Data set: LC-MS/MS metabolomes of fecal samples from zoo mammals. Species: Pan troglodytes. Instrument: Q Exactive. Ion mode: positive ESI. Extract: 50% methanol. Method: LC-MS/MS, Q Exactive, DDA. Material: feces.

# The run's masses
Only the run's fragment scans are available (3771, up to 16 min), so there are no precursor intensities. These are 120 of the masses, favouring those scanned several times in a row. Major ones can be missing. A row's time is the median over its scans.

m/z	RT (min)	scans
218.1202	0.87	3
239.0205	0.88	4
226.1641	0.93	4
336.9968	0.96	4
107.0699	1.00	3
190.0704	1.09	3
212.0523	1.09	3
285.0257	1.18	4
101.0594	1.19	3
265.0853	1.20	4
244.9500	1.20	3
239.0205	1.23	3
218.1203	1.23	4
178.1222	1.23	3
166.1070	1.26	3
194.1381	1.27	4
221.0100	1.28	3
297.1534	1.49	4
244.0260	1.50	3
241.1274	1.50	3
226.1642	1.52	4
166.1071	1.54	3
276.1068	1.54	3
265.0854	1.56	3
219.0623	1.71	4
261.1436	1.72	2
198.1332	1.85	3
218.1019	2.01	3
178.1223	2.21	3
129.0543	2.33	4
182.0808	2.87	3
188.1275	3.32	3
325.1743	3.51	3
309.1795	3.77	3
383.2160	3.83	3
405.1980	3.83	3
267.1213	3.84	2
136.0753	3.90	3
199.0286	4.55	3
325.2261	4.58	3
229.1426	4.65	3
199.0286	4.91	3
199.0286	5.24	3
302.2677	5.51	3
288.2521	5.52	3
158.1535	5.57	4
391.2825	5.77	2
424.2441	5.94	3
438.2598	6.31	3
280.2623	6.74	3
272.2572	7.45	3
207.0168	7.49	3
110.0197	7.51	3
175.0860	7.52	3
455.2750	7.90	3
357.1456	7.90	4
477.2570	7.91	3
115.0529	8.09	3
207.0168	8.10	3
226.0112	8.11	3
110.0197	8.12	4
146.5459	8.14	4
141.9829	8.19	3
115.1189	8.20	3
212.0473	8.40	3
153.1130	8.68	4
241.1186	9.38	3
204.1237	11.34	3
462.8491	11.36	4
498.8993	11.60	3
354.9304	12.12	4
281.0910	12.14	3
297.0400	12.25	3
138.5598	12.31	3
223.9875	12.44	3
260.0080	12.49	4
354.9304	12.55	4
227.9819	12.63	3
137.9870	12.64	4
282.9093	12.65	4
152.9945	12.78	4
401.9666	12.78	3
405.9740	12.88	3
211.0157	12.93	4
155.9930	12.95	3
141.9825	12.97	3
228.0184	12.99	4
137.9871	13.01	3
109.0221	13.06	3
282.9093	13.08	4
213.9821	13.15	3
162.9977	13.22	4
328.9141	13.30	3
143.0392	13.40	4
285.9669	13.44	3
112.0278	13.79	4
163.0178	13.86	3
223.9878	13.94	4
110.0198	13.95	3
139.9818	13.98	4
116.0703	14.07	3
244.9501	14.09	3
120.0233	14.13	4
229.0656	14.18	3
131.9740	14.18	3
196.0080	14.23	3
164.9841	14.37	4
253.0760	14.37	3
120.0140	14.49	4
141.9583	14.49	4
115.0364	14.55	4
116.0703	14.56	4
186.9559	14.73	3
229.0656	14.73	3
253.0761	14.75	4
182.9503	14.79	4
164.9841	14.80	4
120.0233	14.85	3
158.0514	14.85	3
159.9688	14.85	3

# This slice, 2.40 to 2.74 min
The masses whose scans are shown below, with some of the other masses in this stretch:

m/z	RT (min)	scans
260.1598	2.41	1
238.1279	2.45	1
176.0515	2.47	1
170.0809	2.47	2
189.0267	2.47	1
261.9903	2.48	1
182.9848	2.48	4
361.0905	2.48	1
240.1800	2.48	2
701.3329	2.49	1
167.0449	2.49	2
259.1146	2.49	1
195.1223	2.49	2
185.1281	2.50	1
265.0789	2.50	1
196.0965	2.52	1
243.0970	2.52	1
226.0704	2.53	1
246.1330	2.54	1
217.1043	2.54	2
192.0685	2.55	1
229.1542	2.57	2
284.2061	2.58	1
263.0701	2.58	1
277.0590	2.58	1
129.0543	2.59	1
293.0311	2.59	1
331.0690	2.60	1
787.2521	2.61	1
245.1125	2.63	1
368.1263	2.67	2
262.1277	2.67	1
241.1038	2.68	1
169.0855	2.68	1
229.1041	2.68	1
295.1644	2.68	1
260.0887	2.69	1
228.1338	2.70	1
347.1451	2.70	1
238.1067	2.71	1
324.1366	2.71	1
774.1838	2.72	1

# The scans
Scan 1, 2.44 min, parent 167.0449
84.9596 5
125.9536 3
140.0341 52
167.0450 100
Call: Ion C7H7N2O3+, likely [M+H]+ of C7H6N2O3; structure open. Class: Pyridines and derivatives.
Candidates for C7H6N2O3 [M+H]+, with the chance of each: 6-carbamoylpyridine-2-carboxylic acid, NC(=O)c1cccc(C(=O)O)n1, p=0.12 | 2-carbamoylpyridine-4-carboxylic acid, NC(=O)c1cc(C(=O)O)ccn1, p=0.08 | something else, p=0.80
Assigned peaks: 167.0450 C7H7N2O3+ (precursor) | 140.0341 C6H6NO3+ (loss of HCN)

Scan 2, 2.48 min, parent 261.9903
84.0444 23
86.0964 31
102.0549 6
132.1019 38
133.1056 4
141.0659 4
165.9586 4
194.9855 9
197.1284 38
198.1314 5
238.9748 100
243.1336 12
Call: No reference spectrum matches. No confident formula.

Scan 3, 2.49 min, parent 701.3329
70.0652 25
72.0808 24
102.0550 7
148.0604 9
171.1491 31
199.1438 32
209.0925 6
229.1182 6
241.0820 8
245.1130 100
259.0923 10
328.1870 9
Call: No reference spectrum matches. No confident formula. Low-mass fragments fit 171.1491 C9H19N2O+, 148.0604 C5H10NO4+, 102.0550 C4H8NO2+, 72.0808 C4H10N+, 70.0652 C4H8N+.

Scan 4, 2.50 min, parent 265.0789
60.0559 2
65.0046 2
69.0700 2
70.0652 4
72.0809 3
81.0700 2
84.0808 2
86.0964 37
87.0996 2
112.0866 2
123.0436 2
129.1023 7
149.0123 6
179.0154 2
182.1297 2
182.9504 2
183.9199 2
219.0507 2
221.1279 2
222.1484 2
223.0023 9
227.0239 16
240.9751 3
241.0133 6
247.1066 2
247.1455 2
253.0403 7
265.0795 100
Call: Composition C10H14N2NaO5+; not identified further. This ion alone may not settle the call.
Assigned peaks: 265.0795 C10H14N2NaO5+ (precursor) | 129.1023 C6H13N2O+ | 123.0436 C7H7O2+ | 86.0964 C5H12N+ | 84.0808 C5H10N+ | 81.0700 C6H9+ | 72.0809 C4H10N+ | 70.0652 C4H8N+ | 69.0700 C5H9+

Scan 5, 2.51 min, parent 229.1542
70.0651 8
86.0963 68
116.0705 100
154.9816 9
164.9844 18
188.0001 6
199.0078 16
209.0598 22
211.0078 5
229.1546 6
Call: Ion C11H21N2O3+, likely [M+H]+ of C11H20N2O3; structure open. Class: Carboxylic acids and derivatives.
Candidates for C11H20N2O3 [M+H]+, with the chance of each: Leucylproline, CC(C)CC(N)C(=O)N1CCCC1C(=O)O, p=0.18 | H-Ile-Pro-OH, CCC(C)C(N)C(=O)N1CCCC1C(=O)O, p=0.12 | something else, p=0.70
Assigned peaks: 229.1546 C11H21N2O3+ (precursor) | 116.0705 C5H10NO2+ | 86.0963 C5H12N+ | 70.0651 C4H8N+

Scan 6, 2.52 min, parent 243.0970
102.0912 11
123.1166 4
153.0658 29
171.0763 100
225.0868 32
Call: Composition C10H15N2O5+; not identified further.
Assigned peaks: 225.0868 C10H13N2O4+ (loss of H2O) | 171.0763 C7H11N2O3+ (loss of C3H4O2) | 153.0658 C7H9N2O2+ (loss of C3H6O3) | 123.1166 C9H15+ | 102.0912 C5H12NO+

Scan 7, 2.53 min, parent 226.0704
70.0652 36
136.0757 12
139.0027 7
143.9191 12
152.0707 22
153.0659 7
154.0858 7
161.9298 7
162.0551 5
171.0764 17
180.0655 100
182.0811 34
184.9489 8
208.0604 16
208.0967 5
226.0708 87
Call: Ion C10H12NO5+, likely [M+H]+ of C10H11NO5; structure open.
Assigned peaks: 226.0708 C10H12NO5+ (precursor) | 208.0604 C10H10NO4+ (loss of H2O) | 182.0811 C9H12NO3+ (loss of CO2) | 180.0655 C9H10NO3+ (loss of CH2O2) | 162.0551 C9H8NO2+ (loss of CH2O2 + H2O) | 154.0858 C8H12NO2+ (loss of C2O3) | 152.0707 C8H10NO2+ (loss of C2H2O3) | 136.0757 C8H10NO+ (loss of C2H2O4) | 70.0652 C4H8N+

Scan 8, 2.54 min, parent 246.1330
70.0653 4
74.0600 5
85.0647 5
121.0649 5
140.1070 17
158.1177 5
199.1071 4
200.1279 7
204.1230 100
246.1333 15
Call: Ion C11H20NO5+, likely [M+H]+ of C11H19NO5; structure open. Class: Carboxylic acids and derivatives.
Assigned peaks: 246.1333 C11H20NO5+ (precursor) | 204.1230 C9H18NO4+ (loss of C2H2O) | 200.1279 C10H18NO3+ (loss of CH2O2) | 158.1177 C8H16NO2+ (loss of C3H4O3) | 140.1070 C8H14NO+ | 121.0649 C8H9O+ | 85.0647 C5H9O+ | 74.0600 C3H8NO+ | 70.0653 C4H8N+

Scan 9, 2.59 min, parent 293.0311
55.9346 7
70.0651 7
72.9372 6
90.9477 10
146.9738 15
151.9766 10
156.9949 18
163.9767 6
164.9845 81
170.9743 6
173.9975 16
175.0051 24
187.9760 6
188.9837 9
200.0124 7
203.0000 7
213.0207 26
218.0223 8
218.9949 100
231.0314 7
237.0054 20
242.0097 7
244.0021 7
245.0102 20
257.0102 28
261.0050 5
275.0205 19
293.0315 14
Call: Reads as iron adduct ion (FeC9H17O7+).

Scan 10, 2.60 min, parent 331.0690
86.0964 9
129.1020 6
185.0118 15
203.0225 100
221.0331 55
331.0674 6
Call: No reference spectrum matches. No confident formula. Precursor loses C6H10O4 to 185.0118. Low-mass fragments fit 129.1020 C6H13N2O+, 86.0964 C5H12N+.

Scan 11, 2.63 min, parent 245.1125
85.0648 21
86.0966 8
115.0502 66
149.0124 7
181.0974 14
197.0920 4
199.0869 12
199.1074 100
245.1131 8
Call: Ion C10H17N2O5+, likely [M+H]+ of C10H16N2O5; structure open.
Assigned peaks: 245.1131 C10H17N2O5+ (precursor) | 199.1074 C9H15N2O3+ (loss of CH2O2) | 197.0920 C9H13N2O3+ (loss of CH4O2) | 181.0974 C9H13N2O2+ (loss of CH2O2 + H2O) | 115.0502 C4H7N2O2+ | 86.0966 C5H12N+ | 85.0648 C5H9O+

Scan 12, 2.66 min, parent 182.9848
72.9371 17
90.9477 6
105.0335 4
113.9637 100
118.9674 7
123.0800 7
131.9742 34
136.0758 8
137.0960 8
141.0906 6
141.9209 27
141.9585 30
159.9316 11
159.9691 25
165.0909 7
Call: Reads as inorganic or metal-containing ion.

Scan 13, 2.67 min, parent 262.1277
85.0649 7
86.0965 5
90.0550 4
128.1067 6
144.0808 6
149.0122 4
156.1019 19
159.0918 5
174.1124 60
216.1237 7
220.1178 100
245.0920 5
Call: Ion C11H20NO6+, likely [M+H]+ of C11H19NO6; structure open. Class: Carboxylic acids and derivatives.
Assigned peaks: 220.1178 C9H18NO5+ (loss of C2H2O) | 216.1237 C10H18NO4+ (loss of CH2O2) | 174.1124 C8H16NO3+ (loss of C3H4O3) | 156.1019 C8H14NO2+ | 144.0808 C10H10N+ | 128.1067 C7H14NO+ | 90.0550 C3H8NO2+ | 86.0965 C5H12N+ | 85.0649 C5H9O+

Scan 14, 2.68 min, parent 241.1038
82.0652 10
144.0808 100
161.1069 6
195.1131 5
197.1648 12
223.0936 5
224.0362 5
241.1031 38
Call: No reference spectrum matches. No confident formula. Low-mass fragments fit 161.1069 C10H13N2+.

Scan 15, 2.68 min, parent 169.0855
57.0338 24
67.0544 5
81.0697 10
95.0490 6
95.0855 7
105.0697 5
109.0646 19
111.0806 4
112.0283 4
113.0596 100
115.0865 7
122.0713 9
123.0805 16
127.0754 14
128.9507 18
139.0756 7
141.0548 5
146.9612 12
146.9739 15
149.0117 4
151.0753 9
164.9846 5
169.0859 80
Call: Ion C9H13O3+, likely [M+H]+ of C9H12O3; structure open.
Candidates for C9H12O3 [M+H]+, with the chance of each: CCC(=O)C1=C(O)CCCC1=O, p=0.21 | (2-methyl-5-oxocyclopenten-1-yl) propanoate, CCC(=O)OC1=C(C)CCC1=O, p=0.06 | something else, p=0.73
Assigned peaks: 169.0859 C9H13O3+ (precursor) | 151.0753 C9H11O2+ (loss of H2O) | 141.0548 C7H9O3+ (loss of C2H4) | 139.0756 C8H11O2+ (loss of CH2O) | 127.0754 C7H11O2+ (loss of C2H2O) | 123.0805 C8H11O+ (loss of CH2O2) | 113.0596 C6H9O2+ (loss of C3H4O) | 111.0806 C7H11O+ (loss of C2H2O2) | 109.0646 C7H9O+ (loss of C2H4O2) | 105.0697 C8H9+ (loss of CH2O2 + H2O) | 95.0855 C7H11+ (loss of C2H2O3) | 95.0490 C6H7O+ (loss of C3H6O2) | 81.0697 C6H9+ (loss of C3H4O3) | 67.0544 C5H7+ | 57.0338 C3H5O+

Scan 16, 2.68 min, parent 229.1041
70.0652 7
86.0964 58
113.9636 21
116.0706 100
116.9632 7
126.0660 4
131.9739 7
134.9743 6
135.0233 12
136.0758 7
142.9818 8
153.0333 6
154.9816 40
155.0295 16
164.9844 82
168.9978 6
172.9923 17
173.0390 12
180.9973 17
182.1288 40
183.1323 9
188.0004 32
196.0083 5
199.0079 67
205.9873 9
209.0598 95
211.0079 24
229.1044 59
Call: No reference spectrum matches. No confident formula. Low-mass fragments fit 136.0758 C8H10NO+, 86.0964 C5H12N+.

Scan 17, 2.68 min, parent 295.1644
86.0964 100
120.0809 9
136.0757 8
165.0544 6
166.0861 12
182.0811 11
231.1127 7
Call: Tentatively H-Leu-Tyr-OH, CC(C)CC(N)C(=O)NC(Cc1ccc(O)cc1)C(=O)O or a related isomer (C15H22N2O4, [M+H]+). Class: Carboxylic acids and derivatives.
Assigned peaks: 231.1127 C13H15N2O2+ | 182.0811 C9H12NO3+ | 166.0861 C9H12NO2+ | 165.0544 C9H9O3+ | 136.0757 C8H10NO+ | 120.0809 C8H10N+ | 86.0964 C5H12N+

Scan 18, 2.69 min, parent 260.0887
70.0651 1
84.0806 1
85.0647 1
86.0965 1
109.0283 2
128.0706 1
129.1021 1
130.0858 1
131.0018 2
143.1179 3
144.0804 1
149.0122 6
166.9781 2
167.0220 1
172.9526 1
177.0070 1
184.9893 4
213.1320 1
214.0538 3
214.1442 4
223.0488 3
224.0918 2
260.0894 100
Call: Best ion formula, uncertain: C12H15NNaO4+. This ion alone may not settle the call.

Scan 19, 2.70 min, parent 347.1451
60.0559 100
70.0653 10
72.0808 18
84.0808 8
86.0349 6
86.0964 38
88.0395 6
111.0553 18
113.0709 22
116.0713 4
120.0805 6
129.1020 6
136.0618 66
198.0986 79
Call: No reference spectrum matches. Candidate ion formulas, none certain: C15H19N6O4+ 0.58. Top candidate: [M+H]+ of C15H18N6O4. Under C15H19N6O4+: assigned product ions: 198.0986 C7H12N5O2+, 136.0618 C5H6N5+, 129.1020 C6H13N2O+, 120.0805 C8H10N+, 116.0713 C5H10NO2+, 113.0709 C5H9N2O+, 111.0553 C5H7N2O+, 88.0395 C3H6NO2+, 86.0964 C5H12N+, 84.0808 C5H10N+, 72.0808 C4H10N+, 70.0653 C4H8N+.

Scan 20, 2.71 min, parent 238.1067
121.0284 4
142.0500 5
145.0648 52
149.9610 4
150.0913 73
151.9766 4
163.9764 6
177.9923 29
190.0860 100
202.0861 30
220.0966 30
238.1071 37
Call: Ion C12H16NO4+, likely [M+H]+ of C12H15NO4; structure open.
Assigned peaks: 238.1071 C12H16NO4+ (precursor) | 220.0966 C12H14NO3+ (loss of H2O) | 202.0861 C12H12NO2+ (loss of 2 H2O) | 190.0860 C11H12NO2+ (loss of CH4O2) | 150.0913 C9H12NO+ (loss of C3H4O3) | 145.0648 C10H9O+ (loss of C2H7NO3) | 142.0500 C6H8NO3+ (loss of C6H8O) | 121.0284 C7H5O2+

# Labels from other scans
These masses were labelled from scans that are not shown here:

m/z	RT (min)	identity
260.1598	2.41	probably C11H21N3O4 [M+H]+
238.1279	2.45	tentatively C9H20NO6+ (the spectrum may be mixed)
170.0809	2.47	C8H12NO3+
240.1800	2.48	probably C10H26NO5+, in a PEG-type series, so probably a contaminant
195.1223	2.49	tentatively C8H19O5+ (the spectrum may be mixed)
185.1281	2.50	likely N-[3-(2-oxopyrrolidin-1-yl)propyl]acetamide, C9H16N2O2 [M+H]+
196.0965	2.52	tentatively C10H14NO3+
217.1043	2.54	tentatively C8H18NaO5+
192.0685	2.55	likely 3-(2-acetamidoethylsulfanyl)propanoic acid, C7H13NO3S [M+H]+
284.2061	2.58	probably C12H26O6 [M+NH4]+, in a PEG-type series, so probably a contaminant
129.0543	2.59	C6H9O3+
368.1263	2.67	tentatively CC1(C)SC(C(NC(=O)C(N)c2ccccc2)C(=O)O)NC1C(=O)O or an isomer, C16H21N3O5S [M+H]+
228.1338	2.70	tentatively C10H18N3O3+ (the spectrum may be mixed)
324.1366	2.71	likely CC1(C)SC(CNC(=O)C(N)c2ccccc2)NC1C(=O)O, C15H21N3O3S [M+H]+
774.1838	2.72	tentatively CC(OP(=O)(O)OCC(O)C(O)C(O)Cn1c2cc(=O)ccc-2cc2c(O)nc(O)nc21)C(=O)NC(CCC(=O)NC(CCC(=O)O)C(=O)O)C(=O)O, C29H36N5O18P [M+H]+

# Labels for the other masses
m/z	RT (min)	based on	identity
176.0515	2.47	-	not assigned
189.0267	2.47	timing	probably [M+Na]+ of the molecule that gives 167.0449 (C7H6N2O3)
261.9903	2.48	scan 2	not assigned
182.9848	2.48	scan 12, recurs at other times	probably an inorganic or metal-containing ion (perhaps background, or a peak's tail)
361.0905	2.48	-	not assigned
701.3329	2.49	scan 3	not assigned
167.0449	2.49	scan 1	probably C7H6N2O3 [M+H]+
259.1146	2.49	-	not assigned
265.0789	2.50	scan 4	probably C10H14N2NaO5+
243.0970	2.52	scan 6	C10H15N2O5+
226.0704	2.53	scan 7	probably C10H11NO5 [M+H]+
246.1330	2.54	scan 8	probably C11H19NO5 [M+H]+
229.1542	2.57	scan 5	probably C11H20N2O3 [M+H]+
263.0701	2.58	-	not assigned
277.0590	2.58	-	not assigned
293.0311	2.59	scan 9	probably an iron adduct ion
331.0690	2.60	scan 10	not assigned
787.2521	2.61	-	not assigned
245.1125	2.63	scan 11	probably C10H16N2O5 [M+H]+
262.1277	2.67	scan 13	probably C11H19NO6 [M+H]+
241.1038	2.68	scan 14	not assigned
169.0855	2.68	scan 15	probably C9H12O3 [M+H]+
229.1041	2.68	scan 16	not assigned
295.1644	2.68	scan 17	tentatively H-Leu-Tyr-OH or an isomer, C15H22N2O4 [M+H]+
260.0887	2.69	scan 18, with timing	probably [M+Na]+ of the molecule that gives 238.1067 (C12H15NO4)
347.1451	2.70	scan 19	not assigned
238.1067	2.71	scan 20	probably C12H15NO4 [M+H]+

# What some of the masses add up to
- At 2.49 min, 2 masses probably come from one molecule, C7H6N2O3: 167.0449 [M+H]+ and 189.0267 [M+Na]+.
- At 2.71 min, 2 masses probably come from one molecule, C12H15NO4: 238.1067 [M+H]+ and 260.0887 [M+Na]+.